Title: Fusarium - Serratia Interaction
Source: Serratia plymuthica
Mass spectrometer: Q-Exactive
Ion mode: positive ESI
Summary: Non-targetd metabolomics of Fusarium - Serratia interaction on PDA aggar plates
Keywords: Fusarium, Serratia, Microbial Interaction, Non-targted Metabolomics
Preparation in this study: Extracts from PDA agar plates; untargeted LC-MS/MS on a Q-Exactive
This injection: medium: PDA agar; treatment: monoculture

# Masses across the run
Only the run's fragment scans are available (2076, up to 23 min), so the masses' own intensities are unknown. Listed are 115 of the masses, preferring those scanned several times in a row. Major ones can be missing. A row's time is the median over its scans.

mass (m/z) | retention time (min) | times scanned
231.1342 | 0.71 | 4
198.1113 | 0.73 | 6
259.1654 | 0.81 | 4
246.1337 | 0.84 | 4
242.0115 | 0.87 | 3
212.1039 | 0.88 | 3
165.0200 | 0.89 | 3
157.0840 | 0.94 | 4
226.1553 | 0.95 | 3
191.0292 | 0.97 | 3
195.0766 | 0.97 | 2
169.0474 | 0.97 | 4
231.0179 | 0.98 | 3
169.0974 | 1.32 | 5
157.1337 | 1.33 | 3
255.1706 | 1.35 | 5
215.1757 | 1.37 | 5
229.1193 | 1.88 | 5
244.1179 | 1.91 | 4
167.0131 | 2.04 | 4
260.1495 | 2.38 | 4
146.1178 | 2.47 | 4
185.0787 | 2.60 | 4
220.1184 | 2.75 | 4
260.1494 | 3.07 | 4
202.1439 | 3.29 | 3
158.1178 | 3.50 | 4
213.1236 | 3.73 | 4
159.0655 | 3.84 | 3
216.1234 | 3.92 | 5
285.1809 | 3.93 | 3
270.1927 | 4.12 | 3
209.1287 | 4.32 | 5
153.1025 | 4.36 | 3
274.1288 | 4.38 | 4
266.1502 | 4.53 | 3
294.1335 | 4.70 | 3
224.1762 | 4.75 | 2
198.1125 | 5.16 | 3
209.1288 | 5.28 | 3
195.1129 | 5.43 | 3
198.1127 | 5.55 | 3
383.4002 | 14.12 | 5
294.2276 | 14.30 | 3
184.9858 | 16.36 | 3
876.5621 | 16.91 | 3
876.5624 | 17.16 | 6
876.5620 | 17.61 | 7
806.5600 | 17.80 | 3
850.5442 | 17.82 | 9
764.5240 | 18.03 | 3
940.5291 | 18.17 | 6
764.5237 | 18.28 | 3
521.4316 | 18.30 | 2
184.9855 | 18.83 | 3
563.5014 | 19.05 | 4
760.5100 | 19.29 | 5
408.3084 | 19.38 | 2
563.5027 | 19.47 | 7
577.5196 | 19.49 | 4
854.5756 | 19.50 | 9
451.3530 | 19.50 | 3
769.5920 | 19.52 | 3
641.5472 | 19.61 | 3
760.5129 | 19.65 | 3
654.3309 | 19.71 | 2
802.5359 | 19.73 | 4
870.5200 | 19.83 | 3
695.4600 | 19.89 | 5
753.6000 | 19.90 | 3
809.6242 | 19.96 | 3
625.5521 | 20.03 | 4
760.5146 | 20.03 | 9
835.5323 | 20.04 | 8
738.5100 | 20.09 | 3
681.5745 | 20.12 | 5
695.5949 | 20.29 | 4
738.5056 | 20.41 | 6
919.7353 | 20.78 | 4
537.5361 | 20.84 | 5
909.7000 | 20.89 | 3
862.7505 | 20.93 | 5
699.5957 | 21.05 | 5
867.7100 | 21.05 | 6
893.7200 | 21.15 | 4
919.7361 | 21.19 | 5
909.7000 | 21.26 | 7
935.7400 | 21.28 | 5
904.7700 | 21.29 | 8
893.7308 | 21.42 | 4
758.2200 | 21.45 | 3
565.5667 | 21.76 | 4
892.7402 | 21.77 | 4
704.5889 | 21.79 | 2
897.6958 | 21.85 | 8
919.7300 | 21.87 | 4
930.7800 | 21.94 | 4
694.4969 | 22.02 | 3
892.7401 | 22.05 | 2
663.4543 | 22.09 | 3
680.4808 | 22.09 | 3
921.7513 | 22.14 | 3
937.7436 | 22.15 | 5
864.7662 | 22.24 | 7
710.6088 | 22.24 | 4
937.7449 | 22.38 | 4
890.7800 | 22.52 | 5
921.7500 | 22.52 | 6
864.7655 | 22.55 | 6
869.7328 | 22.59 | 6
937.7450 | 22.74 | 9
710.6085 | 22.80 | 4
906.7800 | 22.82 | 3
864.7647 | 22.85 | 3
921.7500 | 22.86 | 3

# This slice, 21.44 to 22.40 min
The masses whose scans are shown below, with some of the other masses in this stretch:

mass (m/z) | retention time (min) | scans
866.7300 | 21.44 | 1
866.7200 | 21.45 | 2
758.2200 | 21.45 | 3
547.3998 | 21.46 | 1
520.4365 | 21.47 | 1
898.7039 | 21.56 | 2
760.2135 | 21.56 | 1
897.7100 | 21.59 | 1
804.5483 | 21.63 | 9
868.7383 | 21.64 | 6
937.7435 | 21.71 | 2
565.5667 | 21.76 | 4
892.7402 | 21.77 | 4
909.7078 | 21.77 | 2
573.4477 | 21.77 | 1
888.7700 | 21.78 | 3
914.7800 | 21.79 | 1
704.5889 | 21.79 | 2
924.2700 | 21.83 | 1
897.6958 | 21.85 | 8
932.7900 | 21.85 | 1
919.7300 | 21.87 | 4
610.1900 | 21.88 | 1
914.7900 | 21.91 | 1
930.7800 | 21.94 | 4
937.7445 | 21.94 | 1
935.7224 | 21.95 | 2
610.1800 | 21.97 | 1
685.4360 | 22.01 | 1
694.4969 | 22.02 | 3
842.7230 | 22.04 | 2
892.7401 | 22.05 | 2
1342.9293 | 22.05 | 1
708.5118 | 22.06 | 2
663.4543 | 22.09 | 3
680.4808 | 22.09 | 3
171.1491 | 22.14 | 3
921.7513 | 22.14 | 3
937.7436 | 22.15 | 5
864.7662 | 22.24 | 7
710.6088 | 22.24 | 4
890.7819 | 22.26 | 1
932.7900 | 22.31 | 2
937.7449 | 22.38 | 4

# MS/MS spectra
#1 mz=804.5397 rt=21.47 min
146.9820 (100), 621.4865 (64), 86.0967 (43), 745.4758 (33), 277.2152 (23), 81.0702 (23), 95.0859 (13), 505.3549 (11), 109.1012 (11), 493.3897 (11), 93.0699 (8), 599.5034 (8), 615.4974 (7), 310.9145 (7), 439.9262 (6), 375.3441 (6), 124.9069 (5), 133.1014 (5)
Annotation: By mass alone: 133.1014 C10H13+, 109.1012 C8H13+, 95.0859 C7H11+, 93.0699 C7H9+, 86.0967 C5H12N+, 81.0702 C6H9+. Often a marker: 86.0967 (leucine or isoleucine immonium); isomers are possible. No confident formula. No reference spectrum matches.

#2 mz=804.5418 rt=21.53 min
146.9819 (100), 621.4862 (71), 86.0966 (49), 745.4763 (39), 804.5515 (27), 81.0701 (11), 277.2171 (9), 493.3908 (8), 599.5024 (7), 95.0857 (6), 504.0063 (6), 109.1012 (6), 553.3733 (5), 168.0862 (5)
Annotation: By mass alone: 109.1012 C8H13+, 95.0857 C7H11+, 86.0966 C5H12N+, 81.0701 C6H9+. Often a marker: 86.0966 (leucine or isoleucine immonium); isomers are possible. No confident formula. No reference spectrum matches.

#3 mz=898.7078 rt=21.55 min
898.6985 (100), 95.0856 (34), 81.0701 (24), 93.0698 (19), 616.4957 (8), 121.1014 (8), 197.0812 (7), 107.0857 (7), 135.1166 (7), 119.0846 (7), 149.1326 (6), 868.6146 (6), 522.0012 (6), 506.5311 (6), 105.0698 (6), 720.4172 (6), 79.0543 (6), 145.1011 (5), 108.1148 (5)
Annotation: By mass alone: 149.1326 C11H17+, 145.1011 C11H13+, 135.1166 C10H15+, 121.1014 C9H13+, 107.0857 C8H11+, 105.0698 C8H9+, 95.0856 C7H11+, 93.0698 C7H9+, 81.0701 C6H9+, 79.0543 C6H7+. No confident formula. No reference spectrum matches.

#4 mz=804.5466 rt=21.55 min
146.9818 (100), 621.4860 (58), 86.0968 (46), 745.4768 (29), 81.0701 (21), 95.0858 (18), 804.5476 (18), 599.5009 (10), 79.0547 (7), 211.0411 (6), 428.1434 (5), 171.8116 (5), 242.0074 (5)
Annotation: Tentatively the lipid PC 36:4 (C44H80NO8P, [M+Na]+).
Fragment ions: 79.0547 C6H7+; 81.0701 C6H9+; 86.0968 C5H12N+; 95.0858 C7H11+; 146.9818 C2H5NaO4P+; 745.4768 C41H71NaO8P+ (C3H9N lost); 804.5476 precursor

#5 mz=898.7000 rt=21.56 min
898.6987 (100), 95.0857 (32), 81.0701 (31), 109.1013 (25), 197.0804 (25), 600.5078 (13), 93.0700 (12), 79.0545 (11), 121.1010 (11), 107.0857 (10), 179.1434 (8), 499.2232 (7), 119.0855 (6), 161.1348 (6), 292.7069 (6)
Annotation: Best ion formula, uncertain: C57H94NaO6+.

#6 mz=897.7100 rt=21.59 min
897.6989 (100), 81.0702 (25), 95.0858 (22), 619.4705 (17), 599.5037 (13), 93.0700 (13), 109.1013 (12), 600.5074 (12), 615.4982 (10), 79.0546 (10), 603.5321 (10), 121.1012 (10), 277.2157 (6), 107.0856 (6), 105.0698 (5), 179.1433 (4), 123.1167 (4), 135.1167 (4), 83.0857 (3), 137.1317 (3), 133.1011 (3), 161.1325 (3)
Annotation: By mass alone: 161.1325 C12H17+, 135.1167 C10H15+, 133.1011 C10H13+, 123.1167 C9H15+, 121.1012 C9H13+, 109.1013 C8H13+, 107.0856 C8H11+, 105.0698 C8H9+, 95.0858 C7H11+, 93.0700 C7H9+, 83.0857 C6H11+, 81.0702 C6H9+, 79.0546 C6H7+. No confident formula. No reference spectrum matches.

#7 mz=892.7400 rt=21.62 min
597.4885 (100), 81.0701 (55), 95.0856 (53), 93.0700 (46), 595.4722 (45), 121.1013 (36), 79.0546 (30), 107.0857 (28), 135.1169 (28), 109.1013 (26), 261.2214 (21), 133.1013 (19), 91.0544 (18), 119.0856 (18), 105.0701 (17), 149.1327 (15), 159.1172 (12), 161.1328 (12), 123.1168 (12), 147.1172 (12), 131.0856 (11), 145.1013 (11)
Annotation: Lipid: TG 54:8 (C57H94O6, [M+NH4]+).
Fragment ions: 79.0546 C6H7+; 81.0701 C6H9+; 91.0544 C7H7+; 93.0700 C7H9+; 95.0856 C7H11+; 105.0701 C8H9+; 107.0857 C8H11+; 109.1013 C8H13+; 119.0856 C9H11+; 121.1013 C9H13+; 123.1168 C9H15+; 131.0856 C10H11+; 133.1013 C10H13+; 135.1169 C10H15+; 145.1013 C11H13+; 147.1172 C11H15+; 149.1327 C11H17+; 159.1172 C12H15+; 161.1328 C12H17+; 261.2214 C18H29O+; 595.4722 C39H63O4+; 597.4885 C39H65O4+

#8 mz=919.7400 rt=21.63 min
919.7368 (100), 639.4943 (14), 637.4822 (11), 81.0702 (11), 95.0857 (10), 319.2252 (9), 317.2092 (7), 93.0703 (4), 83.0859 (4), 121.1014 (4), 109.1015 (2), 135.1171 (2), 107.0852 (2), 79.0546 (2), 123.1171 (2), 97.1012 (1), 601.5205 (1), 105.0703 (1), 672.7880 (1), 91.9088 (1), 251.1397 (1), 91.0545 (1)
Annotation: Best ion formula, uncertain: C57H100NaO7+.
Fragment ions: 79.0546 C6H7+; 81.0702 C6H9+; 83.0859 C6H11+; 91.0545 C7H7+; 93.0703 C7H9+; 95.0857 C7H11+; 97.1012 C7H13+; 105.0703 C8H9+; 107.0852 C8H11+; 109.1015 C8H13+; 121.1014 C9H13+; 123.1171 C9H15+; 135.1171 C10H15+; 251.1397 C16H20NaO+; 317.2092 C18H30NaO3+; 319.2252 C18H32NaO3+; 601.5205 C39H69O4+; 639.4943 C39H68NaO5+; 919.7368 precursor

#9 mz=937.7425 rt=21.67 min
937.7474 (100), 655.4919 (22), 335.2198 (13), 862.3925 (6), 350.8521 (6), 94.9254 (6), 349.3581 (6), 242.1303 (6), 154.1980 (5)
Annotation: Best ion formula, uncertain: C57H100NaO8+.

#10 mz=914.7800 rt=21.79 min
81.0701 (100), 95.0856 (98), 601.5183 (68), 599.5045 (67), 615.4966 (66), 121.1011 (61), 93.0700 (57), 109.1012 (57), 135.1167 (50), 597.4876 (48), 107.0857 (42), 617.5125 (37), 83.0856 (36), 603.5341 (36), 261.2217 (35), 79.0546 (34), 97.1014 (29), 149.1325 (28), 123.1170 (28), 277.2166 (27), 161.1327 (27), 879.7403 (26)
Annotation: Likely formula C57H100O7 ([M+NH4]+, ion C57H104NO7+). Likely class: Glycerolipids.
Fragment ions: 79.0546 C6H7+; 81.0701 C6H9+; 83.0856 C6H11+; 93.0700 C7H9+; 95.0856 C7H11+; 97.1014 C7H13+; 107.0857 C8H11+; 109.1012 C8H13+; 121.1011 C9H13+; 123.1170 C9H15+; 135.1167 C10H15+; 149.1325 C11H17+; 161.1327 C12H17+; 261.2217 C18H29O+; 277.2166 C18H29O2+; 597.4876 C39H65O4+; 599.5045 C39H67O4+; 601.5183 C39H69O4+; 603.5341 C39H71O4+; 615.4966 C39H67O5+; 617.5125 C39H69O5+; 879.7403 C57H99O6+ (H2O + NH3 lost)

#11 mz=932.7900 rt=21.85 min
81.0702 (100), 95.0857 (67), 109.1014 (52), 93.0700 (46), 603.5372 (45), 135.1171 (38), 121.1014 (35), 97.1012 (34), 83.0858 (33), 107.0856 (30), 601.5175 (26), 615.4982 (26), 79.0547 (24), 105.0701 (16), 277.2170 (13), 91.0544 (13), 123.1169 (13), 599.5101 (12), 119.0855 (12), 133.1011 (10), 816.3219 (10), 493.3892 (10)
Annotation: Best ion formula, uncertain: C57H106NO8+.
Fragment ions: 79.0547 C6H7+; 81.0702 C6H9+; 83.0858 C6H11+; 91.0544 C7H7+; 93.0700 C7H9+; 95.0857 C7H11+; 97.1012 C7H13+; 105.0701 C8H9+; 107.0856 C8H11+; 109.1014 C8H13+; 119.0855 C9H11+; 121.1014 C9H13+; 123.1169 C9H15+; 133.1011 C10H13+; 135.1171 C10H15+; 277.2170 C18H29O2+; 493.3892 C30H53O5+; 601.5175 C39H69O4+; 603.5372 C39H71O4+; 615.4982 C39H67O5+

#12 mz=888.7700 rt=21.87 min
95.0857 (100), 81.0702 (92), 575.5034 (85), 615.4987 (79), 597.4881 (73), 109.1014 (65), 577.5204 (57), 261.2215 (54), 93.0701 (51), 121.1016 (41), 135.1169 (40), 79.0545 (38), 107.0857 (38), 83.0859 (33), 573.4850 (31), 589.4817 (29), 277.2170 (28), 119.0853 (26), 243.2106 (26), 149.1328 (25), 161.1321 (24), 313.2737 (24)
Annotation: Best ion formula, uncertain: C55H102NO7+.
Fragment ions: 79.0545 C6H7+; 81.0702 C6H9+; 83.0859 C6H11+; 93.0701 C7H9+; 95.0857 C7H11+; 107.0857 C8H11+; 109.1014 C8H13+; 119.0853 C9H11+; 121.1016 C9H13+; 135.1169 C10H15+; 149.1328 C11H17+; 161.1321 C12H17+; 243.2106 C18H27+; 261.2215 C18H29O+; 277.2170 C18H29O2+; 313.2737 C19H37O3+; 575.5034 C37H67O4+; 577.5204 C37H69O4+; 589.4817 C37H65O5+; 615.4987 C39H67O5+

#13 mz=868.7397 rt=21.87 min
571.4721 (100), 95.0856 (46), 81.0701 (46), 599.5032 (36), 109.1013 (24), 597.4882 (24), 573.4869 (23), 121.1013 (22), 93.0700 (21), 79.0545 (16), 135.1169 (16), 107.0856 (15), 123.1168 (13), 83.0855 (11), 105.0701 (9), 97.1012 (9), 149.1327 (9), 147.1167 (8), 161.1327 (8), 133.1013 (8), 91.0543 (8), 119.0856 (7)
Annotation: triacylglycerol; TG 52:6; C55H94O6; [M+NH4]+.
Fragment ions: 79.0545 C6H7+; 81.0701 C6H9+; 83.0855 C6H11+; 91.0543 C7H7+; 93.0700 C7H9+; 95.0856 C7H11+; 97.1012 C7H13+; 105.0701 C8H9+; 107.0856 C8H11+; 109.1013 C8H13+; 119.0856 C9H11+; 121.1013 C9H13+; 123.1168 C9H15+; 133.1013 C10H13+; 135.1169 C10H15+; 147.1167 C11H15+; 149.1327 C11H17+; 161.1327 C12H17+; 571.4721 C37H63O4+; 573.4869 C37H65O4+; 597.4882 C39H65O4+; 599.5032 C39H67O4+

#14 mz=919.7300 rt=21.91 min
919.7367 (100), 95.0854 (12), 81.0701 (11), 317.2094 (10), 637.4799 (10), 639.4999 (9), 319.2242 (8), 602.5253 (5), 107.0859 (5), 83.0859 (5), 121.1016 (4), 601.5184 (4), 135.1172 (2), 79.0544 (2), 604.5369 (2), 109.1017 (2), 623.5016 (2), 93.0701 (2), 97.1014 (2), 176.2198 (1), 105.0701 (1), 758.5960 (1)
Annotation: Best ion formula, uncertain: C57H100NaO7+.
Fragment ions: 79.0544 C6H7+; 81.0701 C6H9+; 83.0859 C6H11+; 93.0701 C7H9+; 95.0854 C7H11+; 97.1014 C7H13+; 105.0701 C8H9+; 107.0859 C8H11+; 109.1017 C8H13+; 121.1016 C9H13+; 135.1172 C10H15+; 317.2094 C18H30NaO3+; 319.2242 C18H32NaO3+; 637.4799 C39H66NaO5+; 919.7367 precursor

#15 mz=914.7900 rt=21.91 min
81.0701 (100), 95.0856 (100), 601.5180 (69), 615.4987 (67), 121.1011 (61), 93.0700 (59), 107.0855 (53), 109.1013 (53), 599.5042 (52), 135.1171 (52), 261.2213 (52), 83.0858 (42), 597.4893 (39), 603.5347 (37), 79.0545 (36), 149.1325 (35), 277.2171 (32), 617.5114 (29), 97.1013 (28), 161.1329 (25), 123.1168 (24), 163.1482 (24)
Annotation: By mass alone: 163.1482 C12H19+, 161.1329 C12H17+, 149.1325 C11H17+, 135.1171 C10H15+, 123.1168 C9H15+, 121.1011 C9H13+, 109.1013 C8H13+, 107.0855 C8H11+, 97.1013 C7H13+, 95.0856 C7H11+, 93.0700 C7H9+, 83.0858 C6H11+, 81.0701 C6H9+, 79.0545 C6H7+. No confident formula. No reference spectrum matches.

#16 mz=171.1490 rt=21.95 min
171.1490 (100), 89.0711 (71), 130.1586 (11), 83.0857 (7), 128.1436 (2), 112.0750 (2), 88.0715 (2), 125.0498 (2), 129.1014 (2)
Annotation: Likely formula C9H18N2O ([M+H]+, ion C9H19N2O+).
Fragment ions: 83.0857 C6H11+ (C3H8N2O lost); 89.0711 C3H9N2O+ (C6H10 lost); 171.1490 precursor

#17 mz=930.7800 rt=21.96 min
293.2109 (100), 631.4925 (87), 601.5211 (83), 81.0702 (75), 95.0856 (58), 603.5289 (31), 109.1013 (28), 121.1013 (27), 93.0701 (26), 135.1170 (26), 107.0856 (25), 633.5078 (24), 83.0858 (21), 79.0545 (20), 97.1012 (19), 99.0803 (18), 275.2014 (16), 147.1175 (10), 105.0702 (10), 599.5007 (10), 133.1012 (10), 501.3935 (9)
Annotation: Level 4: C57H100O8 | [M+NH4]+.
Fragment ions: 79.0545 C6H7+; 81.0702 C6H9+; 83.0858 C6H11+; 93.0701 C7H9+; 95.0856 C7H11+; 97.1012 C7H13+; 99.0803 C6H11O+; 105.0702 C8H9+; 107.0856 C8H11+; 109.1013 C8H13+; 121.1013 C9H13+; 133.1012 C10H13+; 135.1170 C10H15+; 147.1175 C11H15+; 275.2014 C18H27O2+; 293.2109 C18H29O3+; 501.3935 C32H53O4+; 601.5211 C39H69O4+; 631.4925 C39H67O6+; 633.5078 C39H69O6+

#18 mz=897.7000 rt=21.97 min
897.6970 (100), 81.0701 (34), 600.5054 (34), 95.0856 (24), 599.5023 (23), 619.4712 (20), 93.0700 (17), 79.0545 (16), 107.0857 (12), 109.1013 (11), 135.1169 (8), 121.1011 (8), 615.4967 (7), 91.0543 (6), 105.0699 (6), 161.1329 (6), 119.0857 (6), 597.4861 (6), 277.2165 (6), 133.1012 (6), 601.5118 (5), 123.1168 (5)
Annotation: This mass peaks at the same time as that of scan 7, and together they fit one molecule, C57H94O6, as [M+NH4]+ there and [M+Na]+ here. That would make the ion C57H94NaO6+.
Fragment ions: 79.0545 C6H7+; 81.0701 C6H9+; 91.0543 C7H7+; 93.0700 C7H9+; 95.0856 C7H11+; 105.0699 C8H9+; 107.0857 C8H11+; 109.1013 C8H13+; 119.0857 C9H11+; 121.1011 C9H13+; 123.1168 C9H15+; 133.1012 C10H13+; 135.1169 C10H15+; 161.1329 C12H17+; 277.2165 C18H29O2+; 897.6970 precursor

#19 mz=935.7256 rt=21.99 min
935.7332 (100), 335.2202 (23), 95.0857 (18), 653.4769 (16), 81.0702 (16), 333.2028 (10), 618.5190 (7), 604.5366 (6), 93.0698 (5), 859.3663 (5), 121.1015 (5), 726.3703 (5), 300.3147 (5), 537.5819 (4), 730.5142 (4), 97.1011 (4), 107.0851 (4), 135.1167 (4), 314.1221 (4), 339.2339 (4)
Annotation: Best ion formula, uncertain: C57H98NaO8+. What was isolated is the M+2 isotope of that ion.

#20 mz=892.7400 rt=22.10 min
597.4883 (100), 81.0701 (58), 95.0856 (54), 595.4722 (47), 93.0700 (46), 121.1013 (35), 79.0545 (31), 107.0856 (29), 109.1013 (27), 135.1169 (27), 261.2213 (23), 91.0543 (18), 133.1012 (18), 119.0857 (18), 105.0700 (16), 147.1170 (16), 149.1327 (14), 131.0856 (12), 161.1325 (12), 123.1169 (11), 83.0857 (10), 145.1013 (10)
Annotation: Level 3: TG 54:8 | C57H94O6 | [M+NH4]+. Sum composition; the individual chains are not resolved.
Fragment ions: 79.0545 C6H7+; 81.0701 C6H9+; 83.0857 C6H11+; 91.0543 C7H7+; 93.0700 C7H9+; 95.0856 C7H11+; 105.0700 C8H9+; 107.0856 C8H11+; 109.1013 C8H13+; 119.0857 C9H11+; 121.1013 C9H13+; 123.1169 C9H15+; 131.0856 C10H11+; 133.1012 C10H13+; 135.1169 C10H15+; 145.1013 C11H13+; 147.1170 C11H15+; 149.1327 C11H17+; 161.1325 C12H17+; 261.2213 C18H29O+; 595.4722 C39H63O4+; 597.4883 C39H65O4+

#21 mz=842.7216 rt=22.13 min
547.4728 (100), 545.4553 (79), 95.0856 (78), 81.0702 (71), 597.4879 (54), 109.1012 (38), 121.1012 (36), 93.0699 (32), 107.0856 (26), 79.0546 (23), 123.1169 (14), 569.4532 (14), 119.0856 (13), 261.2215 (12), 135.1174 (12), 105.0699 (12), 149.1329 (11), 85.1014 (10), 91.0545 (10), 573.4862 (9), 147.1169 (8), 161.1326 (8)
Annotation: Ion formula C51H97NNaO6+; adduct and structure open. This ion alone may not settle the call.
Fragment ions: 79.0546 C6H7+; 81.0702 C6H9+; 85.1014 C6H13+; 91.0545 C7H7+; 93.0699 C7H9+; 95.0856 C7H11+; 105.0699 C8H9+; 107.0856 C8H11+; 109.1012 C8H13+; 119.0856 C9H11+; 121.1012 C9H13+; 123.1169 C9H15+; 135.1174 C10H15+; 147.1169 C11H15+; 149.1329 C11H17+; 161.1326 C12H17+; 261.2215 C18H29O+; 569.4532 C35H62NaO4+; 597.4879 C37H66NaO4+

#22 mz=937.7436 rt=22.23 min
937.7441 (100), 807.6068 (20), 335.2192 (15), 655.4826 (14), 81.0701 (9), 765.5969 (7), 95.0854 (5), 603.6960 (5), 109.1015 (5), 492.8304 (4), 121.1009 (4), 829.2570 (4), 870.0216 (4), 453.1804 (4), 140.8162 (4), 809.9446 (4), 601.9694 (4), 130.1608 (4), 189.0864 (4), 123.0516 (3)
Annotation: Ion formula C57H102NaO8+; adduct and structure open. This scan alone may not settle the call.

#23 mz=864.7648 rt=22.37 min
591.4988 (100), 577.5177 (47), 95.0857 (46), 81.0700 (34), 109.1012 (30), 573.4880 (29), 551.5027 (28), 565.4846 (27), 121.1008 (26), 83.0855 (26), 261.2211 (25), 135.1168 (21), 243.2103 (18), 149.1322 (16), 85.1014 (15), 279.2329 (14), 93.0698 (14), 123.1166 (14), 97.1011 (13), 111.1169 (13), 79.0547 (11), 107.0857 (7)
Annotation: Best ion formula, uncertain: C53H102NO7+.
Fragment ions: 79.0547 C6H7+; 81.0700 C6H9+; 83.0855 C6H11+; 85.1014 C6H13+; 93.0698 C7H9+; 95.0857 C7H11+; 97.1011 C7H13+; 107.0857 C8H11+; 109.1012 C8H13+; 111.1169 C8H15+; 121.1008 C9H13+; 123.1166 C9H15+; 135.1168 C10H15+; 149.1322 C11H17+; 243.2103 C18H27+; 261.2211 C18H29O+; 279.2329 C18H31O2+; 551.5027 C35H67O4+; 565.4846 C35H65O5+; 577.5177 C37H69O4+; 591.4988 C37H67O5+

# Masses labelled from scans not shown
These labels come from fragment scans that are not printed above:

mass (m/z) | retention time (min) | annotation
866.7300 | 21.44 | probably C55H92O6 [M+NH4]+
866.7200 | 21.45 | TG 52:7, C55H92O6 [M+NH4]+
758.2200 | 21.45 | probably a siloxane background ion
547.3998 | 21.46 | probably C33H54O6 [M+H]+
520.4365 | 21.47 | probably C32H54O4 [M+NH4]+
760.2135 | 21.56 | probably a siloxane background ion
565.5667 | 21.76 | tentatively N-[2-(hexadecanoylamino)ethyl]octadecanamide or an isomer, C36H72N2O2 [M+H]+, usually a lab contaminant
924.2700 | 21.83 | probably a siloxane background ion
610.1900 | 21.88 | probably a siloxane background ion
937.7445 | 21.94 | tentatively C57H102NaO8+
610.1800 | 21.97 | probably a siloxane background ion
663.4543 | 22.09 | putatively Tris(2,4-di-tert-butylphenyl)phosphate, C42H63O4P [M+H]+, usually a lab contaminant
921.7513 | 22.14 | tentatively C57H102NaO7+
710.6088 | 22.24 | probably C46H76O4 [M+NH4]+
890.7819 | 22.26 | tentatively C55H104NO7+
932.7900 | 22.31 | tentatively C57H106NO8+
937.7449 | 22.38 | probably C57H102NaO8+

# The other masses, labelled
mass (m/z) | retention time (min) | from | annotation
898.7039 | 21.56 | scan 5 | perhaps an isotope peak of C57H94NaO6+
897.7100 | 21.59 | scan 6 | unlabelled
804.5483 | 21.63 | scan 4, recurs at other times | tentatively PC 36:4, C44H80NO8P [M+Na]+ (perhaps background, or a peak's tail)
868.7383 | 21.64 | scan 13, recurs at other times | TG 52:6, C55H94O6 [M+NH4]+ (perhaps background, or a peak's tail)
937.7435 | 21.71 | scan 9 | perhaps an isotope peak of C57H100NaO8+
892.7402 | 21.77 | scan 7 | TG 54:8, C57H94O6 [M+NH4]+
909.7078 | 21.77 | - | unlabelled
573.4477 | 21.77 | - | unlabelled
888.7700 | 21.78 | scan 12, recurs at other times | tentatively C55H102NO7+ (perhaps background, or a peak's tail)
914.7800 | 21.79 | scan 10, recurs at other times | probably C57H100O7 [M+NH4]+ (perhaps background, or a peak's tail)
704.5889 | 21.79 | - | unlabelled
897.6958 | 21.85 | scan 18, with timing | probably [M+Na]+ of the molecule that gives 892.7402 (TG 54:8)
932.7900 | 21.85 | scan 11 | tentatively C57H106NO8+
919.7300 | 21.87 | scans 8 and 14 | tentatively C57H100NaO7+
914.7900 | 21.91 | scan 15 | unlabelled
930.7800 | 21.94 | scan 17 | probably C57H100O8 [M+NH4]+
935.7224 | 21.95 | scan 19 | perhaps an isotope peak of C57H98NaO8+
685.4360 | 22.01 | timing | probably [M+Na]+ of the molecule that gives 663.4543 (putatively Tris(2,4-di-tert-butylphenyl)phosphate), usually a lab contaminant
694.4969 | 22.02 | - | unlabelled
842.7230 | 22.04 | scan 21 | probably C51H97NNaO6+
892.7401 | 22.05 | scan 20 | TG 54:8, C57H94O6 [M+NH4]+
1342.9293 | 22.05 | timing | probably [2M+NH4]+ of the molecule that gives 663.4543 (putatively Tris(2,4-di-tert-butylphenyl)phosphate), usually a lab contaminant
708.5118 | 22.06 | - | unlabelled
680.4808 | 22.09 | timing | probably [M+NH4]+ of the molecule that gives 663.4543 (putatively Tris(2,4-di-tert-butylphenyl)phosphate), usually a lab contaminant
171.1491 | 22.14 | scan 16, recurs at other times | probably C9H18N2O [M+H]+ (perhaps background, or a peak's tail)
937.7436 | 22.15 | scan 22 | probably C57H102NaO8+
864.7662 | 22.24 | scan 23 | tentatively C53H102NO7+

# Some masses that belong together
- At 21.77 min, 2 masses probably come from one molecule, TG 54:8 (C57H94O6): 892.7402 [M+NH4]+ and 897.6958 [M+Na]+.
- At 22.09 min, 4 masses probably come from one molecule, putatively Tris(2,4-di-tert-butylphenyl)phosphate (C42H63O4P), usually a lab contaminant: 663.4543 [M+H]+, 685.4360 [M+Na]+, 680.4808 [M+NH4]+ and 1342.9293 [2M+NH4]+.